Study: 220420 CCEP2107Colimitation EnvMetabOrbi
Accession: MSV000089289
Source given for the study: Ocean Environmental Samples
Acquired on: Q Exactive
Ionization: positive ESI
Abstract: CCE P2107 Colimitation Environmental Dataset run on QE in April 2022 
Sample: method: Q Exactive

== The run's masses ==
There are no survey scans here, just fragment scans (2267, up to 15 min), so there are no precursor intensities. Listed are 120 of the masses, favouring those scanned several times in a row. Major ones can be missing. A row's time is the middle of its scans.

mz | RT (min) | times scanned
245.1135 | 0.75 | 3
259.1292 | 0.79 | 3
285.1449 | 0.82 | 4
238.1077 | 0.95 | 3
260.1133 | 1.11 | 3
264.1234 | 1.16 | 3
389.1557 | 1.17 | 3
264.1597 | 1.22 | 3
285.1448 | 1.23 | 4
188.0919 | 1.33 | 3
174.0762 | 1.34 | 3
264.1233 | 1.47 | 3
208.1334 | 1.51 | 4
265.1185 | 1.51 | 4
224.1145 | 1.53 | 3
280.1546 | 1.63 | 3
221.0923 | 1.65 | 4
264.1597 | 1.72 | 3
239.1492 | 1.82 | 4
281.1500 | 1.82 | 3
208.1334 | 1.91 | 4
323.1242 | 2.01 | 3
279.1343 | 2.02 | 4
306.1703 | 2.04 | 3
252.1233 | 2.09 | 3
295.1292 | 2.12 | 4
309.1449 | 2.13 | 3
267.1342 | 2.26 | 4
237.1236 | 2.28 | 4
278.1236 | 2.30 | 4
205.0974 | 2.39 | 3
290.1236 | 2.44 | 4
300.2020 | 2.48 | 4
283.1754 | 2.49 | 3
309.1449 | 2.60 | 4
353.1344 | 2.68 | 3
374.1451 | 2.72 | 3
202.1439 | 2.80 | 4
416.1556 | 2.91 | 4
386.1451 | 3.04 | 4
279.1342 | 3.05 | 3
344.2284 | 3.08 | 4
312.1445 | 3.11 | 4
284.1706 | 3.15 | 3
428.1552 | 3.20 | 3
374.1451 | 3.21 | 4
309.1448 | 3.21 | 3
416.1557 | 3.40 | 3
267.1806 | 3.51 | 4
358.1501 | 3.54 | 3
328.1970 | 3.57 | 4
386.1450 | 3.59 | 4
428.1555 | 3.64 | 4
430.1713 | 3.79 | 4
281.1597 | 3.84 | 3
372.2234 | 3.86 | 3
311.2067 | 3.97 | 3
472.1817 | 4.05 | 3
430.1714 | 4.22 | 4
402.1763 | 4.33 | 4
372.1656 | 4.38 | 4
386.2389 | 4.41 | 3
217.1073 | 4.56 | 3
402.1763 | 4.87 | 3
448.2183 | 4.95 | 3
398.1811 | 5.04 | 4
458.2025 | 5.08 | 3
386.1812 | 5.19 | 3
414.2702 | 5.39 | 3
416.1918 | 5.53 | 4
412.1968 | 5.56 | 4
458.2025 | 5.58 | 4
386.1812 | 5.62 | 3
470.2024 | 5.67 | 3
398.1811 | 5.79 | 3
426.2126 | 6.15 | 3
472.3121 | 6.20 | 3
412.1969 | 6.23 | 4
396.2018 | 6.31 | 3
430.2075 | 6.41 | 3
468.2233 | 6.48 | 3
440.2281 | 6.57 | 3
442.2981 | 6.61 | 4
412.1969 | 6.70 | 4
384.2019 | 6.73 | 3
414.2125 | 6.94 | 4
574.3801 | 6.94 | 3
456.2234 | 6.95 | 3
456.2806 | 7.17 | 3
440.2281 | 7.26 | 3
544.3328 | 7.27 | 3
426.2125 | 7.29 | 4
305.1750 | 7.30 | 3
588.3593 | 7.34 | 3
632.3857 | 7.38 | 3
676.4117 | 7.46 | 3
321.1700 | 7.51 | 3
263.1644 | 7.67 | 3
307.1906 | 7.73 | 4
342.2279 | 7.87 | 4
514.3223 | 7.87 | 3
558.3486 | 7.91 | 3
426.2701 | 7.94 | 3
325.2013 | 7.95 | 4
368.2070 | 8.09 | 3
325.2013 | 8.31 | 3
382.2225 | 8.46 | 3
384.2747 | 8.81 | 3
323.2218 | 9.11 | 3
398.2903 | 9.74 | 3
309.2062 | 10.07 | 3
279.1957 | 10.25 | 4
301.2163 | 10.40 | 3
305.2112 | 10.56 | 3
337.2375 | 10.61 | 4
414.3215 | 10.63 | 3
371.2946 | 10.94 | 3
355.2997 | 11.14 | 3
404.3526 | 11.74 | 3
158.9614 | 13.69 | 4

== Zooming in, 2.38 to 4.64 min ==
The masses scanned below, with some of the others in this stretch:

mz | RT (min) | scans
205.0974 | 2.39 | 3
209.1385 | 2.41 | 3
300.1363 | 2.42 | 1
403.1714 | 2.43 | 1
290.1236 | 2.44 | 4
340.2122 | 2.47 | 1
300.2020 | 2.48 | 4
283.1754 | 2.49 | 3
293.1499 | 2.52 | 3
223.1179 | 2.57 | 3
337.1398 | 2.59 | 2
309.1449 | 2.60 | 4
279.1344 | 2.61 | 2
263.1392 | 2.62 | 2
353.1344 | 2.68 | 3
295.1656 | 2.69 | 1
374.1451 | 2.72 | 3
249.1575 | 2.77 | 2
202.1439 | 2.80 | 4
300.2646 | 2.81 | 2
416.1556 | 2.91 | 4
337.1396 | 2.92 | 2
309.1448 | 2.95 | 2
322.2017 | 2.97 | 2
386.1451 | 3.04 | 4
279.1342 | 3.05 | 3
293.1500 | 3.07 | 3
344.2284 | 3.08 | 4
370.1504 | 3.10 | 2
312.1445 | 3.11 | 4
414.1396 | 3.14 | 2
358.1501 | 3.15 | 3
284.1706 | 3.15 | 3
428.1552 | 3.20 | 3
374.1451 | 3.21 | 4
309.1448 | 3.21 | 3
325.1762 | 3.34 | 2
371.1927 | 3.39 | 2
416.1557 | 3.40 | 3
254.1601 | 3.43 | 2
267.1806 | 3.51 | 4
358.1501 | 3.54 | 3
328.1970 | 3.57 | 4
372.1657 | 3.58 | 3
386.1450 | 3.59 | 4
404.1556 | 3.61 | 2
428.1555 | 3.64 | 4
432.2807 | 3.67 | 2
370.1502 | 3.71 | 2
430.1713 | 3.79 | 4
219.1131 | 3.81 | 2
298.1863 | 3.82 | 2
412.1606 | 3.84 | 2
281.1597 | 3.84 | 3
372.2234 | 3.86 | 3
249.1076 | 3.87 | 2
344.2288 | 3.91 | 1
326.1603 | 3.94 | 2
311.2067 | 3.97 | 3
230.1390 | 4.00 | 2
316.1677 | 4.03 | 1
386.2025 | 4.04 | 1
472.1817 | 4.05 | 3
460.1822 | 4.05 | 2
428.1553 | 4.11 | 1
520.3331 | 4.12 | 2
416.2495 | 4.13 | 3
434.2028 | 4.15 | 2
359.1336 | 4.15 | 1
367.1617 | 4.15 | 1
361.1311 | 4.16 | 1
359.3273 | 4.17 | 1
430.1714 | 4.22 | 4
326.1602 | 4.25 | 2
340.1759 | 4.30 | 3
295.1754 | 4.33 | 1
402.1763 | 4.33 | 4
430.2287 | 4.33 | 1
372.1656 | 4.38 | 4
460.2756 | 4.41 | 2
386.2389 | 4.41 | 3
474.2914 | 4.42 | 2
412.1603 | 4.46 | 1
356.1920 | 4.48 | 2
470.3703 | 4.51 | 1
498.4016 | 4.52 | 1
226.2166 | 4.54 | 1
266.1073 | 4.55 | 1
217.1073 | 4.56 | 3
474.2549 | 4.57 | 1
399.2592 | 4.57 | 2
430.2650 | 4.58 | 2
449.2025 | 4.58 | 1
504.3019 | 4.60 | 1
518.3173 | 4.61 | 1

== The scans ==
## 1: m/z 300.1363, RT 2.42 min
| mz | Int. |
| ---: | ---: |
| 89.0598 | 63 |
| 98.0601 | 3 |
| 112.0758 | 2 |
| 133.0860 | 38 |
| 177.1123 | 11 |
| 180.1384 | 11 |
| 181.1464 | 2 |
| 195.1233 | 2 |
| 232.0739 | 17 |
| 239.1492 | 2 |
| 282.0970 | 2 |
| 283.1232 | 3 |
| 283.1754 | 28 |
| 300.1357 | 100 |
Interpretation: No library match. No formula scored well. Precursor loses C5H8 to 232.0739. Small ions: 133.0860 C6H13O3+, 89.0598 C4H9O2+. Possible markers: 133.0860 (polyethylene glycol unit), 89.0598 (polyethylene glycol unit).

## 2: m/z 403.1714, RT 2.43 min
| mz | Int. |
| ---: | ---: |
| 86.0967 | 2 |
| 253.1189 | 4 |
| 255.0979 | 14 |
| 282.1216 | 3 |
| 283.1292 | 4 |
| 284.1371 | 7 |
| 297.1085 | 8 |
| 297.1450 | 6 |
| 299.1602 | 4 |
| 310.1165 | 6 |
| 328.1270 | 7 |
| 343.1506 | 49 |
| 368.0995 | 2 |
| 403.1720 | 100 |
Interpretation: Tentative composition C17H27N2O9+. Estimated probability 0.75.
Peaks: 403.1720 C17H27N2O9+ precursor | 343.1506 C15H23N2O7+ | 328.1270 C14H20N2O7+• | 310.1165 C14H18N2O6+• | 299.1602 C14H23N2O5+ | 297.1450 C14H21N2O5+ | 297.1085 C13H17N2O6+ | 284.1371 C13H20N2O5+• | 283.1292 C13H19N2O5+ | 255.0979 C11H15N2O5+ | 253.1189 C12H17N2O4+ | 86.0967 C5H12N+

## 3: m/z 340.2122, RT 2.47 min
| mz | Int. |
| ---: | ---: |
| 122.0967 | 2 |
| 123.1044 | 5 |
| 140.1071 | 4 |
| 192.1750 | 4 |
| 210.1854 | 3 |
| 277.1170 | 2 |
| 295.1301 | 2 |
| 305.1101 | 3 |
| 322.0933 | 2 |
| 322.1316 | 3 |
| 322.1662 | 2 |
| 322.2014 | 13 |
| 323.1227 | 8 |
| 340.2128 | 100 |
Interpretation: Tentative composition C18H30NO5+. Estimated probability 0.76.
Peaks: 340.2128 C18H30NO5+ precursor | 322.2014 C18H28NO4+ | 210.1854 C13H24NO+ | 192.1750 C13H22N+ | 140.1071 C8H14NO+ | 122.0967 C8H12N+

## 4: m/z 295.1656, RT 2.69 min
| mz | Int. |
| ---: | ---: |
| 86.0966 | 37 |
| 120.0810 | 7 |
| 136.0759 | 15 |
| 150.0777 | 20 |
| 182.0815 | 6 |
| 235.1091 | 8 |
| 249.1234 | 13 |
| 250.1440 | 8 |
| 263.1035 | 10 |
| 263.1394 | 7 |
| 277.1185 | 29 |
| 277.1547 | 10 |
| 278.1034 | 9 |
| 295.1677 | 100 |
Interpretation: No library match. No formula scored well. Precursor loses H2O to 277.1547, CH4O to 263.1394, CH3NO to 250.1440, C2H6O to 249.1234. Small ions: 150.0777 C6H8N5+, 136.0759 C8H10NO+, 120.0810 C8H10N+, 86.0966 C5H12N+. Possible markers: 136.0759 (tyrosine immonium), 120.0810 (phenylalanine immonium), 86.0966 (leucine or isoleucine immonium).

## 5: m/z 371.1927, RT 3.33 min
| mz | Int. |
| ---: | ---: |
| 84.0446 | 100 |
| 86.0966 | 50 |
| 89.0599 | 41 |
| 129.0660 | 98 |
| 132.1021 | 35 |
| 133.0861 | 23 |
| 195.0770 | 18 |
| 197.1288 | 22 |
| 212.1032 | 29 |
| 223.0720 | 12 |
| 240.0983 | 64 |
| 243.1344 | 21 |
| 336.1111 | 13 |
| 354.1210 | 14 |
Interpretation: C16H27N4O6+; most likely C16H26N4O6 as [M+H]+. No structure assigned. Estimated probability 0.79.
Candidates for C16H26N4O6 [M+H]+, with the chance of each: 0.09 CC(C)CC(NC(=O)C(CCC(N)=O)NC(=O)C1CCC(=O)N1)C(=O)O (in silico) | 0.03 CCC(C)C(NC(=O)C(CCC(N)=O)NC(=O)C1CCC(=O)N1)C(=O)O (in silico) | 0.88 not listed
Peaks: 243.1344 C11H19N2O4+ | 240.0983 C10H14N3O4+ | 223.0720 C10H11N2O4+ | 212.1032 C9H14N3O3+ | 197.1288 C10H17N2O2+ | 195.0770 C9H11N2O3+ | 133.0861 C6H13O3+ | 132.1021 C6H14NO2+ | 129.0660 C5H9N2O2+ | 89.0599 C4H9O2+ | 86.0966 C5H12N+ | 84.0446 C4H6NO+

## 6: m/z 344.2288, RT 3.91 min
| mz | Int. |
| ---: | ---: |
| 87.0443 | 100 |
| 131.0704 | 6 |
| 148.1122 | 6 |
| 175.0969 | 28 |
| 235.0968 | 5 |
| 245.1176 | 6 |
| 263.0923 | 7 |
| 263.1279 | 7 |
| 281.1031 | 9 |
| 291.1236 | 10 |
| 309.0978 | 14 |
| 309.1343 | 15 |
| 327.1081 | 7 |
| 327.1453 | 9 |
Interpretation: Tentatively heptaethylene glycol, OCCOCCOCCOCCOCCOCCOCCO (C14H30O8, [M+NH4]+). Estimated probability 0.67.
Candidates for C14H30O8 [M+NH4]+, with the chance of each: 0.67 heptaethylene glycol, OCCOCCOCCOCCOCCOCCOCCO | 0.33 not listed
Peaks: 175.0969 C8H15O4+ | 131.0704 C6H11O3+ | 87.0443 C4H7O2+

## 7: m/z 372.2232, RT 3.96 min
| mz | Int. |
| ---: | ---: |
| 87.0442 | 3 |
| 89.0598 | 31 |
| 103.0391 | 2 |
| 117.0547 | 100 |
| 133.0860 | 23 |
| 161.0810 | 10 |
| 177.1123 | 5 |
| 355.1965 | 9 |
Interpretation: [M+NH4]+ of C15H30O9, probably COC(=O)COCCOCCOCCOCCOCCOCCO. Estimated probability 0.73.
Candidates for C15H30O9 [M+NH4]+, with the chance of each: 0.73 COC(=O)COCCOCCOCCOCCOCCOCCO | 0.05 O=C(O)CCOCCOCCOCCOCCOCCOCCO | 0.22 not listed
Peaks: 355.1965 C15H31O9+ | 177.1123 C8H17O4+ | 161.0810 C7H13O4+ | 133.0860 C6H13O3+ | 117.0547 C5H9O3+ | 89.0598 C4H9O2+

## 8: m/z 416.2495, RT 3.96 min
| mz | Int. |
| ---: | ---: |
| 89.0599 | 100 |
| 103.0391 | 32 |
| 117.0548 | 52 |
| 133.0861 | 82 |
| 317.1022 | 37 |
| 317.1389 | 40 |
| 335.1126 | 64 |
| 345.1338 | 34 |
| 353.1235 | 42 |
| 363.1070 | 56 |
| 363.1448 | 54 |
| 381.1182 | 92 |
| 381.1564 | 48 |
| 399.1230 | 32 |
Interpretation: Composition C17H38NO10+; not identified further. This scan alone may not settle the call. Some main peaks are unassigned, so the spectrum may be mixed.

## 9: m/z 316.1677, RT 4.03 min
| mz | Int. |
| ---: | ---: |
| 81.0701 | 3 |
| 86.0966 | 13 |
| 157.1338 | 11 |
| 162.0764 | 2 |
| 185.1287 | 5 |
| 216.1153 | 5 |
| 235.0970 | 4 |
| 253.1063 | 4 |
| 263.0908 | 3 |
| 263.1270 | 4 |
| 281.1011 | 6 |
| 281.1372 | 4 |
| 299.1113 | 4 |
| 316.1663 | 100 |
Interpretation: Probably not a sample metabolite as such: calcium adduct ion, CaC13H28N2O4+. Estimated probability 0.63.

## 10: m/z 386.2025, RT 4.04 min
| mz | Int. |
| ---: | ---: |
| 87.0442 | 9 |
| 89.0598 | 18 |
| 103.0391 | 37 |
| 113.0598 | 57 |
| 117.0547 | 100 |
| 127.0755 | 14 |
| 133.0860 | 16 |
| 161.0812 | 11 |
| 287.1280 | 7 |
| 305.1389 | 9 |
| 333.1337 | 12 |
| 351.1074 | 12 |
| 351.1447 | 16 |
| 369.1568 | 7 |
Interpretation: Tentatively COC(=O)COCCOCCOCCOCCOCCOCC(=O)O or a related isomer (C15H28O10, [M+NH4]+). Estimated probability 0.51.
Candidates for C15H28O10 [M+NH4]+, with the chance of each: 0.27 COC(=O)COCCOCCOCCOCCOCCOCC(=O)O | 0.73 not listed
Peaks: 161.0812 C7H13O4+ | 133.0860 C6H13O3+ | 127.0755 C7H11O2+ | 117.0547 C5H9O3+ | 113.0598 C6H9O2+ | 103.0391 C4H7O3+ | 89.0598 C4H9O2+ | 87.0442 C4H7O2+

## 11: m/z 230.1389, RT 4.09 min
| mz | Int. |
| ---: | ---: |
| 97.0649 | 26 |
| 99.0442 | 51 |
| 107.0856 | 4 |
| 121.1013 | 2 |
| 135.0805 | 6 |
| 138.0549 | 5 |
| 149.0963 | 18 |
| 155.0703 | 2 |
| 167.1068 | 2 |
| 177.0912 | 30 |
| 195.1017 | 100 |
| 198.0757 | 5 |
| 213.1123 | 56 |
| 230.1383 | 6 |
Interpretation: Composition C11H20NO4+; not identified further. Estimated probability 1.00. Class: Lactones.
Peaks: 230.1383 C11H20NO4+ precursor | 213.1123 C11H17O4+ | 195.1017 C11H15O3+ | 177.0912 C11H13O2+ | 149.0963 C10H13O+ | 135.0805 C9H11O+ | 99.0442 C5H7O2+ | 97.0649 C6H9O+

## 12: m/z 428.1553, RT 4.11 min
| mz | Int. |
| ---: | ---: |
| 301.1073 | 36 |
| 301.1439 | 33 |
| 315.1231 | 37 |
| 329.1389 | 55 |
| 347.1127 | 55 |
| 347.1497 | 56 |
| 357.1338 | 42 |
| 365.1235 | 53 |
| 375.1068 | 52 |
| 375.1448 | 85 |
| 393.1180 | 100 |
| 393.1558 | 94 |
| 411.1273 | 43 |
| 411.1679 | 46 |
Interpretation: C19H26NO10+; most likely C19H22O10 as [M+NH4]+. No structure assigned. Estimated probability 0.89.
Peaks: 393.1180 C19H21O9+ | 375.1068 C19H19O8+ | 365.1235 C18H21O8+ | 347.1127 C18H19O7+ | 315.1231 C18H19O5+ | 301.1439 C18H21O4+ | 301.1073 C17H17O5+

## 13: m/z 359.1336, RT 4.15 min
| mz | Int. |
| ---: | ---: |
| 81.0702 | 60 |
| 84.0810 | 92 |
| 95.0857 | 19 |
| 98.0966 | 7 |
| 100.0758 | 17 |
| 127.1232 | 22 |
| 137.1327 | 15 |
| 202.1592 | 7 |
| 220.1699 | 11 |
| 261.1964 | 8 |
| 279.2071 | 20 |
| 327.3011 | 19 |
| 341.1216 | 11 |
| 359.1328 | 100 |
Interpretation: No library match. No formula scored well. Small ions: 137.1327 C10H17+, 127.1232 C7H15N2+, 100.0758 C5H10NO+, 98.0966 C6H12N+, 95.0857 C7H11+, 84.0810 C5H10N+, 81.0702 C6H9+. Possible markers: 84.0810 (lysine or pipecolate immonium).

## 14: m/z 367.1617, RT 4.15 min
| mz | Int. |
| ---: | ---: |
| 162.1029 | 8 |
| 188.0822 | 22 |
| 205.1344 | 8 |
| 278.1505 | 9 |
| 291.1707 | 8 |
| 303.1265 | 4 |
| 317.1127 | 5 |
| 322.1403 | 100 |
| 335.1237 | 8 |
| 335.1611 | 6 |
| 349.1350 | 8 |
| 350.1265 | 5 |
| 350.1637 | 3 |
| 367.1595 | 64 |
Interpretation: Tentative composition C16H23N4O6+. Estimated probability 0.76.
Peaks: 367.1595 C16H23N4O6+ precursor | 322.1403 C15H20N3O5+ | 278.1505 C14H20N3O3+ | 205.1344 C12H17N2O+ | 188.0822 C10H10N3O+ | 162.1029 C9H12N3+

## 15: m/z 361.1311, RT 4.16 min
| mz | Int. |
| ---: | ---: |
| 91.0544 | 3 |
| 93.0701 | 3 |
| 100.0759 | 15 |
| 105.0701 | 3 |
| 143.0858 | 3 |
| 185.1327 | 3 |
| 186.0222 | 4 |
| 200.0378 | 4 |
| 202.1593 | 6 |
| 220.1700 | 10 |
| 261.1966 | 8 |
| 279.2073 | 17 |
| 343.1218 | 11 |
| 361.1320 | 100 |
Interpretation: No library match. No formula scored well. Precursor loses H2O to 343.1218. Small ions: 143.0858 C11H11+, 105.0701 C8H9+, 100.0759 C5H10NO+, 93.0701 C7H9+, 91.0544 C7H7+. Possible markers: 91.0544 (benzyl or tropylium).

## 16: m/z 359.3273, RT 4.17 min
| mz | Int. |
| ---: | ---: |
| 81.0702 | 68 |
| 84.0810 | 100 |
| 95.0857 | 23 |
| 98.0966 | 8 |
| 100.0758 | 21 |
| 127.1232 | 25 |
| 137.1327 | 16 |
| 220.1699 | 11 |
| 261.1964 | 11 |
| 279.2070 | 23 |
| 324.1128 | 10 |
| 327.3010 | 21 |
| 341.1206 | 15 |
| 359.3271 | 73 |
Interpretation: Tentative composition C20H43N2O3+. Estimated probability 0.56.
Peaks: 359.3271 C20H43N2O3+ precursor | 327.3010 C19H39N2O2+ | 137.1327 C10H17+ | 127.1232 C7H15N2+ | 100.0758 C5H10NO+ | 98.0966 C6H12N+ | 95.0857 C7H11+ | 84.0810 C5H10N+ | 81.0702 C6H9+

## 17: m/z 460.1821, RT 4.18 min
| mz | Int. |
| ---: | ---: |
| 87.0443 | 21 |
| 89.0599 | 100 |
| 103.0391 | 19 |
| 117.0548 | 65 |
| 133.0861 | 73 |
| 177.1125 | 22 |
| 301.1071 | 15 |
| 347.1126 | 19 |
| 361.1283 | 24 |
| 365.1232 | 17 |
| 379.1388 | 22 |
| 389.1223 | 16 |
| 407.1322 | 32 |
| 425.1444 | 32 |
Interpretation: C20H30NO11+; most likely C20H26O11 as [M+NH4]+. No structure assigned. Estimated probability 0.75.
Peaks: 425.1444 C20H25O10+ | 379.1388 C19H23O8+ | 365.1232 C18H21O8+ | 361.1283 C19H21O7+ | 347.1126 C18H19O7+ | 301.1071 C17H17O5+ | 177.1125 C8H17O4+ | 133.0861 C6H13O3+ | 117.0548 C5H9O3+ | 103.0391 C4H7O3+ | 89.0599 C4H9O2+ | 87.0443 C4H7O2+

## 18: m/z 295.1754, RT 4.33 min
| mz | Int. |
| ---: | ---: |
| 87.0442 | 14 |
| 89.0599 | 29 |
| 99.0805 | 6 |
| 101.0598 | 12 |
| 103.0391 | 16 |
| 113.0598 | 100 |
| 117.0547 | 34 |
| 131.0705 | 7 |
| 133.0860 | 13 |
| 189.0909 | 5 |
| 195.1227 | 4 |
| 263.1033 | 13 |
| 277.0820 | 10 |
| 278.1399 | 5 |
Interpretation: C13H27O7+; most likely C13H26O7 as [M+H]+. No structure assigned. Estimated probability 0.85.
Peaks: 195.1227 C8H19O5+ | 133.0860 C6H13O3+ | 131.0705 C6H11O3+ | 117.0547 C5H9O3+ | 113.0598 C6H9O2+ | 103.0391 C4H7O3+ | 101.0598 C5H9O2+ | 99.0805 C6H11O+ | 89.0599 C4H9O2+ | 87.0442 C4H7O2+

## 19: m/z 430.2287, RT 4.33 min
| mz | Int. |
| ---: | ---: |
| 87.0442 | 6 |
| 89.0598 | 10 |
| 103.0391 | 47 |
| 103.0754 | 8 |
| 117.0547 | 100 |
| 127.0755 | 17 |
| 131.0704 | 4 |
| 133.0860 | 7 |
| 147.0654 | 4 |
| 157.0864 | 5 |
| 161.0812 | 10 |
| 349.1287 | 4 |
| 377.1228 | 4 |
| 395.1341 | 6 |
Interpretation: C17H36NO11+; most likely C17H32O11 as [M+NH4]+. No structure assigned. Estimated probability 0.98. Class: Carboxylic acids and derivatives.
Candidates for C17H32O11 [M+NH4]+, with the chance of each: 0.44 COC(=O)COCCOCCOCCOCCOCCOCCOCC(=O)O | 0.56 not listed
Peaks: 161.0812 C7H13O4+ | 157.0864 C8H13O3+ | 147.0654 C6H11O4+ | 133.0860 C6H13O3+ | 131.0704 C6H11O3+ | 127.0755 C7H11O2+ | 117.0547 C5H9O3+ | 103.0754 C5H11O2+ | 103.0391 C4H7O3+ | 89.0598 C4H9O2+ | 87.0442 C4H7O2+

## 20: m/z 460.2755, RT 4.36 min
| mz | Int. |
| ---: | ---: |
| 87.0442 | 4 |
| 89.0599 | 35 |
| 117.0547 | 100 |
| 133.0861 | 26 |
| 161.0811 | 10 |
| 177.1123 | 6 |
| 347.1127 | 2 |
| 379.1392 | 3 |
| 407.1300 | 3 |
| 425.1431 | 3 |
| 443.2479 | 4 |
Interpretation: [M+NH4]+ of C19H38O11, probably COC(=O)COCCOCCOCCOCCOCCOCCOCCOCCO. Estimated probability 0.73. Class: Carboxylic acids and derivatives.
Candidates for C19H38O11 [M+NH4]+, with the chance of each: 0.73 COC(=O)COCCOCCOCCOCCOCCOCCOCCOCCO | 0.05 O=C(O)CCOCCOCCOCCOCCOCCOCCOCCOCCO | 0.22 not listed
Peaks: 443.2479 C19H39O11+ | 177.1123 C8H17O4+ | 161.0811 C7H13O4+ | 133.0861 C6H13O3+ | 117.0547 C5H9O3+ | 89.0599 C4H9O2+ | 87.0442 C4H7O2+

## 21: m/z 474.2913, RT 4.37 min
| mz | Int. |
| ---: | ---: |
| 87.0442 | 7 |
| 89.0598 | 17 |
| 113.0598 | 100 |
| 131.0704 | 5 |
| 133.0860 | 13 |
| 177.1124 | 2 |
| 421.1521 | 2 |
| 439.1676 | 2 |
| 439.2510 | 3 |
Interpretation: C20H44NO11+; most likely C20H40O11 as [M+NH4]+. No structure assigned. Estimated probability 0.95.
Peaks: 133.0860 C6H13O3+ | 131.0704 C6H11O3+ | 113.0598 C6H9O2+ | 89.0598 C4H9O2+ | 87.0442 C4H7O2+

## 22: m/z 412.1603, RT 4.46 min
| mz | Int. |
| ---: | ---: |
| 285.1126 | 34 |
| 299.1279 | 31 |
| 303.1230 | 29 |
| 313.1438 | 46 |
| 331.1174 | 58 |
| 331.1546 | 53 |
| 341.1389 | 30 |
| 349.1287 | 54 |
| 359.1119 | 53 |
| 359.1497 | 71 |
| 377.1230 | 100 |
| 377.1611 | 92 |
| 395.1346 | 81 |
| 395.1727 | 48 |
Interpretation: C19H26NO9+; most likely C19H22O9 as [M+NH4]+. No structure assigned. Estimated probability 0.90.
Peaks: 395.1346 C19H23O9+ | 377.1230 C19H21O8+ | 359.1119 C19H19O7+ | 349.1287 C18H21O7+ | 331.1174 C18H19O6+ | 303.1230 C17H19O5+ | 299.1279 C18H19O4+ | 285.1126 C17H17O4+

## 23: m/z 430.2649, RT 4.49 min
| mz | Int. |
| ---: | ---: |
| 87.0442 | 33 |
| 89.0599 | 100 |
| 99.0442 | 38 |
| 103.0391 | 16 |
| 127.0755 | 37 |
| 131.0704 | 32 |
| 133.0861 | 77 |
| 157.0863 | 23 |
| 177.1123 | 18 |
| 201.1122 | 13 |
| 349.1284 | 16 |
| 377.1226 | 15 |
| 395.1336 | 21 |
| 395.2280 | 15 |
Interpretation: C18H40NO10+; most likely C18H36O10 as [M+NH4]+. No structure assigned. Estimated probability 0.91.
Candidates for C18H36O10 [M+NH4]+, with the chance of each: 0.22 COC(=O)CCOCCOCCOCCOCCOCCOCCOCCO | 0.03 O=C(O)CCCOCCOCCOCCOCCOCCOCCOCCO (in silico) | 0.75 not listed
Peaks: 395.2280 C18H35O9+ | 201.1122 C10H17O4+ | 177.1123 C8H17O4+ | 157.0863 C8H13O3+ | 133.0861 C6H13O3+ | 131.0704 C6H11O3+ | 127.0755 C7H11O2+ | 103.0391 C4H7O3+ | 99.0442 C5H7O2+ | 89.0599 C4H9O2+ | 87.0442 C4H7O2+

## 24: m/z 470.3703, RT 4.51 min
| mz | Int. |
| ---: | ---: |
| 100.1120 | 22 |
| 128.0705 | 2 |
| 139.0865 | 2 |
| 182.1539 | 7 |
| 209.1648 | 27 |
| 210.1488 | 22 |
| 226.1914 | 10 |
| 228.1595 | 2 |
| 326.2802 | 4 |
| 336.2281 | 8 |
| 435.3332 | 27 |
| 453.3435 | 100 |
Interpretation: Tentatively O=C1CCCCC(=O)NCCCCCCNC(=O)CCCCC(=O)NCCCCCCN1 (C24H44N4O4, [M+NH4]+). Estimated probability 0.68. Class: Lactams.
Candidates for C24H44N4O4 [M+NH4]+, with the chance of each: 0.68 O=C1CCCCC(=O)NCCCCCCNC(=O)CCCCC(=O)NCCCCCCN1 | 0.32 not listed
Peaks: 453.3435 C24H45N4O4+ | 435.3332 C24H43N4O3+ | 226.1914 C12H24N3O+ | 210.1488 C12H20NO2+ | 209.1648 C12H21N2O+ | 182.1539 C11H20NO+ | 100.1120 C6H14N+

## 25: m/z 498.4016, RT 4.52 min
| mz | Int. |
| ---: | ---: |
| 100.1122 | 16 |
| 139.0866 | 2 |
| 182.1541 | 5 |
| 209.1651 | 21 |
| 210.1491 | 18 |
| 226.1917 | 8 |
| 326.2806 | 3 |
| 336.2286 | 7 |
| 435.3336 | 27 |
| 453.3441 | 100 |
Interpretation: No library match. No formula scored well. Precursor loses C2H7N to 453.3441. Small ions: 100.1122 C6H14N+.

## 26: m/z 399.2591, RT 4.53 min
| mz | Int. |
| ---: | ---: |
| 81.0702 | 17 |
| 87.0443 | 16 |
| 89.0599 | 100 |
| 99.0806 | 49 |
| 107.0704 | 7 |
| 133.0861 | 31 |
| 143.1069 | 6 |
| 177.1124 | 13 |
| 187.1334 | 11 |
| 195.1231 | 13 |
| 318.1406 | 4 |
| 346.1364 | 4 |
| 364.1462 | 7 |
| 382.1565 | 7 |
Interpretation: C18H39O9+; most likely C18H38O9 as [M+H]+. No structure assigned. Estimated probability 0.94.
Peaks: 195.1231 C8H19O5+ | 187.1334 C10H19O3+ | 177.1124 C8H17O4+ | 143.1069 C8H15O2+ | 133.0861 C6H13O3+ | 107.0704 C4H11O3+ | 99.0806 C6H11O+ | 89.0599 C4H9O2+ | 87.0443 C4H7O2+ | 81.0702 C6H9+

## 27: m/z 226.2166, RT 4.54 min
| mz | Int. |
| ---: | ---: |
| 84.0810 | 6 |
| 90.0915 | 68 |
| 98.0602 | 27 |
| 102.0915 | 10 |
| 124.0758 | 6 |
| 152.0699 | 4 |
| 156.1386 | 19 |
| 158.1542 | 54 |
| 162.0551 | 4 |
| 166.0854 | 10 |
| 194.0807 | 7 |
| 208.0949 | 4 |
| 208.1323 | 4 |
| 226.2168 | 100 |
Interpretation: Composition C14H28NO+; not identified further. Estimated probability 0.93.
Peaks: 226.2168 C14H28NO+ precursor | 158.1542 C9H20NO+ | 156.1386 C9H18NO+ | 102.0915 C5H12NO+ | 98.0602 C5H8NO+ | 90.0915 C4H12NO+ | 84.0810 C5H10N+

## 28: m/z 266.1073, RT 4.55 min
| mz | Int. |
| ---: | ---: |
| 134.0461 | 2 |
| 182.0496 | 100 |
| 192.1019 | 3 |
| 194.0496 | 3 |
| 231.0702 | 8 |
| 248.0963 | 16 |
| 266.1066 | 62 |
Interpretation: [M+H]+ of C11H15N5OS, probably CSc1nc(NCC=C(C)CO)c2[nH]cnc2n1. Estimated probability 0.80.
Candidates for C11H15N5OS [M+H]+, with the chance of each: 0.80 CSc1nc(NCC=C(C)CO)c2[nH]cnc2n1 | 0.20 not listed
Peaks: 266.1066 C11H16N5OS+ precursor | 248.0963 C11H14N5S+ | 231.0702 C11H11N4S+ | 182.0496 C6H8N5S+

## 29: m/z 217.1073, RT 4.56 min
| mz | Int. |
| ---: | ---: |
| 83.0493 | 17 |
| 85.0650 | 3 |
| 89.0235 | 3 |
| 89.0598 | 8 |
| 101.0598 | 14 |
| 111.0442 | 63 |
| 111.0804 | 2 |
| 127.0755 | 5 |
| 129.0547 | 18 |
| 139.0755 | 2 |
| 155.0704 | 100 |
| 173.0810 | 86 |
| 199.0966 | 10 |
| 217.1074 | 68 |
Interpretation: Tentatively Lactone G (AA-DEG), O=C1CCCCC(=O)OCCOCCO1 (C10H16O5, [M+H]+). Estimated probability 0.62.
Candidates for C10H16O5 [M+H]+, with the chance of each: 0.62 Lactone G (AA-DEG), O=C1CCCCC(=O)OCCOCCO1 | 0.38 not listed
Peaks: 217.1074 C10H17O5+ precursor | 199.0966 C10H15O4+ | 173.0810 C8H13O4+ | 155.0704 C8H11O3+ | 129.0547 C6H9O3+ | 127.0755 C7H11O2+ | 111.0442 C6H7O2+ | 101.0598 C5H9O2+ | 89.0598 C4H9O2+ | 83.0493 C5H7O+

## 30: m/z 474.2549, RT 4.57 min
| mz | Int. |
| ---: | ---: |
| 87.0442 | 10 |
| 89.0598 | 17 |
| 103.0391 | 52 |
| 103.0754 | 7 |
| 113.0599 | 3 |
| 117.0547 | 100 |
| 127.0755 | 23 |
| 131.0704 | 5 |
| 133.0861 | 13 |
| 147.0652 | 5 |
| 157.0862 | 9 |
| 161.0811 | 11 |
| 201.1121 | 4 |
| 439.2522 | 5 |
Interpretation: Tentatively COC(=O)COCCOCCOCCOCCOCCOCCOCCOCC(=O)O or a related isomer (C19H36O12, [M+NH4]+). Estimated probability 0.51.
Candidates for C19H36O12 [M+NH4]+, with the chance of each: 0.21 COC(=O)COCCOCCOCCOCCOCCOCCOCCOCC(=O)O | 0.79 not listed
Peaks: 201.1121 C10H17O4+ | 161.0811 C7H13O4+ | 157.0862 C8H13O3+ | 147.0652 C6H11O4+ | 133.0861 C6H13O3+ | 131.0704 C6H11O3+ | 127.0755 C7H11O2+ | 117.0547 C5H9O3+ | 103.0754 C5H11O2+ | 103.0391 C4H7O3+ | 89.0598 C4H9O2+ | 87.0442 C4H7O2+

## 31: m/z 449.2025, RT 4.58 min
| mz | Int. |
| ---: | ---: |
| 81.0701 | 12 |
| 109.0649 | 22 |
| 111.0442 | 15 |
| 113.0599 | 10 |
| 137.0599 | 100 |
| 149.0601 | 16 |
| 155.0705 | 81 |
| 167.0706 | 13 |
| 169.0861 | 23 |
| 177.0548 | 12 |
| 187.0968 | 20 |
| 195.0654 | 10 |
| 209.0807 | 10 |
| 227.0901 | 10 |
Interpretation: C20H33O11+; most likely C20H32O11 as [M+H]+. No structure assigned. Estimated probability 0.75.
Peaks: 209.0807 C11H13O4+ | 195.0654 C10H11O4+ | 187.0968 C9H15O4+ | 177.0548 C10H9O3+ | 169.0861 C9H13O3+ | 167.0706 C9H11O3+ | 155.0705 C8H11O3+ | 149.0601 C9H9O2+ | 137.0599 C8H9O2+ | 113.0599 C6H9O2+ | 111.0442 C6H7O2+ | 109.0649 C7H9O+ | 81.0701 C6H9+

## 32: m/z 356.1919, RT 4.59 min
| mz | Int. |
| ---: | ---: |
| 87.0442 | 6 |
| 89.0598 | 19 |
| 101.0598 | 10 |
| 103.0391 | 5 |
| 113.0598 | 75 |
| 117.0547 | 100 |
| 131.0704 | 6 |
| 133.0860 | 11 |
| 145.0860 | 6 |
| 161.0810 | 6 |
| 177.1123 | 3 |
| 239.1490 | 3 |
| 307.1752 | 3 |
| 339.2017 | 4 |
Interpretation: C14H30NO9+; most likely C14H26O9 as [M+NH4]+. No structure assigned. Estimated probability 0.90.
Candidates for C14H26O9 [M+NH4]+, with the chance of each: 0.12 COC(=O)COCCOCCOCCOCCOCC(=O)OC | 0.08 O=C(O)CCOCCOCCOCCOCCOCCC(=O)O | 0.80 not listed
Peaks: 161.0810 C7H13O4+ | 145.0860 C7H13O3+ | 133.0860 C6H13O3+ | 131.0704 C6H11O3+ | 117.0547 C5H9O3+ | 113.0598 C6H9O2+ | 103.0391 C4H7O3+ | 101.0598 C5H9O2+ | 89.0598 C4H9O2+ | 87.0442 C4H7O2+

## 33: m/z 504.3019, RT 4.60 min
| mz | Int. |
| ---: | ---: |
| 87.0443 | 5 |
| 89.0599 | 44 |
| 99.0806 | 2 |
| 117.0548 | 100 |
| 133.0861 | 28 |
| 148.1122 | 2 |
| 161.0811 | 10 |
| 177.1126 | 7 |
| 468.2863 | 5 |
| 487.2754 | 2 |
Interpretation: [M+NH4]+ of C21H42O12, probably COC(=O)COCCOCCOCCOCCOCCOCCOCCOCCOCCO. Estimated probability 0.78.
Candidates for C21H42O12 [M+NH4]+, with the chance of each: 0.78 COC(=O)COCCOCCOCCOCCOCCOCCOCCOCCOCCO | 0.22 not listed
Peaks: 177.1126 C8H17O4+ | 161.0811 C7H13O4+ | 133.0861 C6H13O3+ | 117.0548 C5H9O3+ | 89.0599 C4H9O2+ | 87.0443 C4H7O2+

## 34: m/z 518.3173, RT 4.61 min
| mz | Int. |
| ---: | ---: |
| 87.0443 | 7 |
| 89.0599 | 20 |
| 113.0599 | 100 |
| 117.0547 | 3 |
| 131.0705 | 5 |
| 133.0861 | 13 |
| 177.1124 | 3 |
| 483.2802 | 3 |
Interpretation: C22H48NO12+; most likely C22H44O12 as [M+NH4]+. No structure assigned. Estimated probability 0.88.
Peaks: 133.0861 C6H13O3+ | 131.0705 C6H11O3+ | 113.0599 C6H9O2+ | 89.0599 C4H9O2+ | 87.0443 C4H7O2+

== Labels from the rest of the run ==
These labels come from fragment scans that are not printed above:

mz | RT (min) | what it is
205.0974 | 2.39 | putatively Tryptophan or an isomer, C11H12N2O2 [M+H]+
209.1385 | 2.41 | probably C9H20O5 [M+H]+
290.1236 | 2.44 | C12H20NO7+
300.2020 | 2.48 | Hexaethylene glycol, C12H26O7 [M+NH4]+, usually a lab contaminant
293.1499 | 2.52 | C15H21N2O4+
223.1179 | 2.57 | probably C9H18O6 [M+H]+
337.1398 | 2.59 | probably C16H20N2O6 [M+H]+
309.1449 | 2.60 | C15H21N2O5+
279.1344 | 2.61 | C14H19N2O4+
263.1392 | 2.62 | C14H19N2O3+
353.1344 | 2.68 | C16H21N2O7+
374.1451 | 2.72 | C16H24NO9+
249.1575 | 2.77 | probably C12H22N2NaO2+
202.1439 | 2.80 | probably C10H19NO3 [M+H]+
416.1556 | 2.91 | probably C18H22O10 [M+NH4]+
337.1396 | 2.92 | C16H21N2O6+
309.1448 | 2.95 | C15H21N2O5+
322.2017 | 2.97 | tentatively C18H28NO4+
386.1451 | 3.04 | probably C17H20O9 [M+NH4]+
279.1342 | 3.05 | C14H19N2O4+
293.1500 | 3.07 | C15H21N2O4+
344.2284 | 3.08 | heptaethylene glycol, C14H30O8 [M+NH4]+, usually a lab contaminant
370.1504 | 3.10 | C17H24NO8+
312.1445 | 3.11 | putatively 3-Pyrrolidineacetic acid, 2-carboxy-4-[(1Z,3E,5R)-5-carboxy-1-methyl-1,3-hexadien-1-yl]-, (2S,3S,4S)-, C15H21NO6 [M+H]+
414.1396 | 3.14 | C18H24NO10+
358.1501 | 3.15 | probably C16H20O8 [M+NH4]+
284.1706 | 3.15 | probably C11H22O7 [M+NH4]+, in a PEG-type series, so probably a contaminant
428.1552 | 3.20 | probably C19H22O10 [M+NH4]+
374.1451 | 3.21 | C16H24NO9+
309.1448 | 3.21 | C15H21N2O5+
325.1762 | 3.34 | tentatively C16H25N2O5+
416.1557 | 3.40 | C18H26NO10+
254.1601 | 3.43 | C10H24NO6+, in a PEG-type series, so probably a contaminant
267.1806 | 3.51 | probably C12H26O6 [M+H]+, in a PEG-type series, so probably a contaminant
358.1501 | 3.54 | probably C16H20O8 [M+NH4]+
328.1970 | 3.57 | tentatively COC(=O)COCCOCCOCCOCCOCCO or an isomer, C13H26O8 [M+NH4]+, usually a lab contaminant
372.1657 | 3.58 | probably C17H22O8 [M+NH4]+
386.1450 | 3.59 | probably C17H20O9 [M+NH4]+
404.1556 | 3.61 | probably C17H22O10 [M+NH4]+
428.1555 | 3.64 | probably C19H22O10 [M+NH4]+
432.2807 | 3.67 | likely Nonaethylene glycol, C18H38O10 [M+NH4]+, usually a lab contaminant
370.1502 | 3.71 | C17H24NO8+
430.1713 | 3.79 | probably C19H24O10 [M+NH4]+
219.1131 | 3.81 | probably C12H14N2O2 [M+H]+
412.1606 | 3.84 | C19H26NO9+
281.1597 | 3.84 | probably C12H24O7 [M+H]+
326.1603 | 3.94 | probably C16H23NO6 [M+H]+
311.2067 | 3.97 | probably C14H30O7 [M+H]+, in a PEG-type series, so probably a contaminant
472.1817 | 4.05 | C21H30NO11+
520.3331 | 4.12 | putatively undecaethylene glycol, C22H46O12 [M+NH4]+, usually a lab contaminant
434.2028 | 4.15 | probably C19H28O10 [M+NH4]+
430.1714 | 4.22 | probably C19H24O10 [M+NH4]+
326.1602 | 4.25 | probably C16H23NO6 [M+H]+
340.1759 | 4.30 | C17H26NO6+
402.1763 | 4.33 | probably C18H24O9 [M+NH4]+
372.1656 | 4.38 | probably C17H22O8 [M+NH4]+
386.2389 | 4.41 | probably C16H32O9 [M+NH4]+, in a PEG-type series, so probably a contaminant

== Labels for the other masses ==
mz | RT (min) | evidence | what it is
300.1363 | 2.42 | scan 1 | unlabelled
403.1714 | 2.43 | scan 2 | tentatively C17H27N2O9+
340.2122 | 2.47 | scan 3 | tentatively C18H30NO5+
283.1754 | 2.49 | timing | probably [M+H]+ of the molecule that gives 300.2020 (Hexaethylene glycol), usually a lab contaminant
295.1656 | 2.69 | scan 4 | unlabelled
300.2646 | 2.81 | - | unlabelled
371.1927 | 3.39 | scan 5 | probably C16H26N4O6 [M+H]+
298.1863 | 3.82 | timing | probably [M+NH4]+ of the molecule that gives 281.1597 (C12H24O7)
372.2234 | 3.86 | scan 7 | likely COC(=O)COCCOCCOCCOCCOCCOCCO, C15H30O9 [M+NH4]+, usually a lab contaminant
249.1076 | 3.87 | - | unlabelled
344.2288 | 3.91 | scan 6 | tentatively heptaethylene glycol, C14H30O8 [M+NH4]+, usually a lab contaminant
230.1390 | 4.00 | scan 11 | C11H20NO4+
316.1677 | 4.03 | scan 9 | probably a calcium adduct ion
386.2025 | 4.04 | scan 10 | tentatively COC(=O)COCCOCCOCCOCCOCCOCC(=O)O or an isomer, C15H28O10 [M+NH4]+, usually a lab contaminant
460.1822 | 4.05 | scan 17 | probably C20H26O11 [M+NH4]+
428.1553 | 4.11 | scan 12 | probably C19H22O10 [M+NH4]+
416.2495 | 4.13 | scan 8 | probably C17H38NO10+ (the spectrum may be mixed), in a PEG-type series, so probably a contaminant
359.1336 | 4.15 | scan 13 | unlabelled
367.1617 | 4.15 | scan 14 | tentatively C16H23N4O6+
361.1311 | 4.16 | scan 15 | unlabelled
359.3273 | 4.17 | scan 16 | tentatively C20H43N2O3+
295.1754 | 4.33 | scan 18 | probably C13H26O7 [M+H]+
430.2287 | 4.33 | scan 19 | probably C17H32O11 [M+NH4]+, in a PEG-type series, so probably a contaminant
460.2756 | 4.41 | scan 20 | likely COC(=O)COCCOCCOCCOCCOCCOCCOCCOCCO, C19H38O11 [M+NH4]+, usually a lab contaminant
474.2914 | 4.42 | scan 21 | probably C20H40O11 [M+NH4]+, in a PEG-type series, so probably a contaminant
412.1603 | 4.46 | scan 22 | probably C19H22O9 [M+NH4]+
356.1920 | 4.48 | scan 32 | probably C14H26O9 [M+NH4]+
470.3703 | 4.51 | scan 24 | tentatively O=C1CCCCC(=O)NCCCCCCNC(=O)CCCCC(=O)NCCCCCCN1, C24H44N4O4 [M+NH4]+, usually a lab contaminant
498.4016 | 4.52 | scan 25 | unlabelled
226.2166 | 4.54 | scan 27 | C14H28NO+
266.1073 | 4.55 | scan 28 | likely CSc1nc(NCC=C(C)CO)c2[nH]cnc2n1, C11H15N5OS [M+H]+
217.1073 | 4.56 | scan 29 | tentatively Lactone G (AA-DEG), C10H16O5 [M+H]+, usually a lab contaminant
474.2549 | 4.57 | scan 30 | tentatively COC(=O)COCCOCCOCCOCCOCCOCCOCCOCC(=O)O or an isomer, C19H36O12 [M+NH4]+, usually a lab contaminant
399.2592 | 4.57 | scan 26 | probably C18H38O9 [M+H]+, in a PEG-type series, so probably a contaminant
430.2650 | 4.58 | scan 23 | probably C18H36O10 [M+NH4]+, in a PEG-type series, so probably a contaminant
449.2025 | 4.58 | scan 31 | probably C20H32O11 [M+H]+
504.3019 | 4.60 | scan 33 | likely COC(=O)COCCOCCOCCOCCOCCOCCOCCOCCOCCO, C21H42O12 [M+NH4]+, usually a lab contaminant
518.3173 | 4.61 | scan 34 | probably C22H44O12 [M+NH4]+, in a PEG-type series, so probably a contaminant

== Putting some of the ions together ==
- At 2.48 min, 2 masses probably come from one molecule, Hexaethylene glycol (C12H26O7), usually a lab contaminant: 300.2020 [M+NH4]+ and 283.1754 [M+H]+.
- At 3.84 min, 2 masses probably come from one molecule, C12H24O7: 281.1597 [M+H]+ and 298.1863 [M+NH4]+.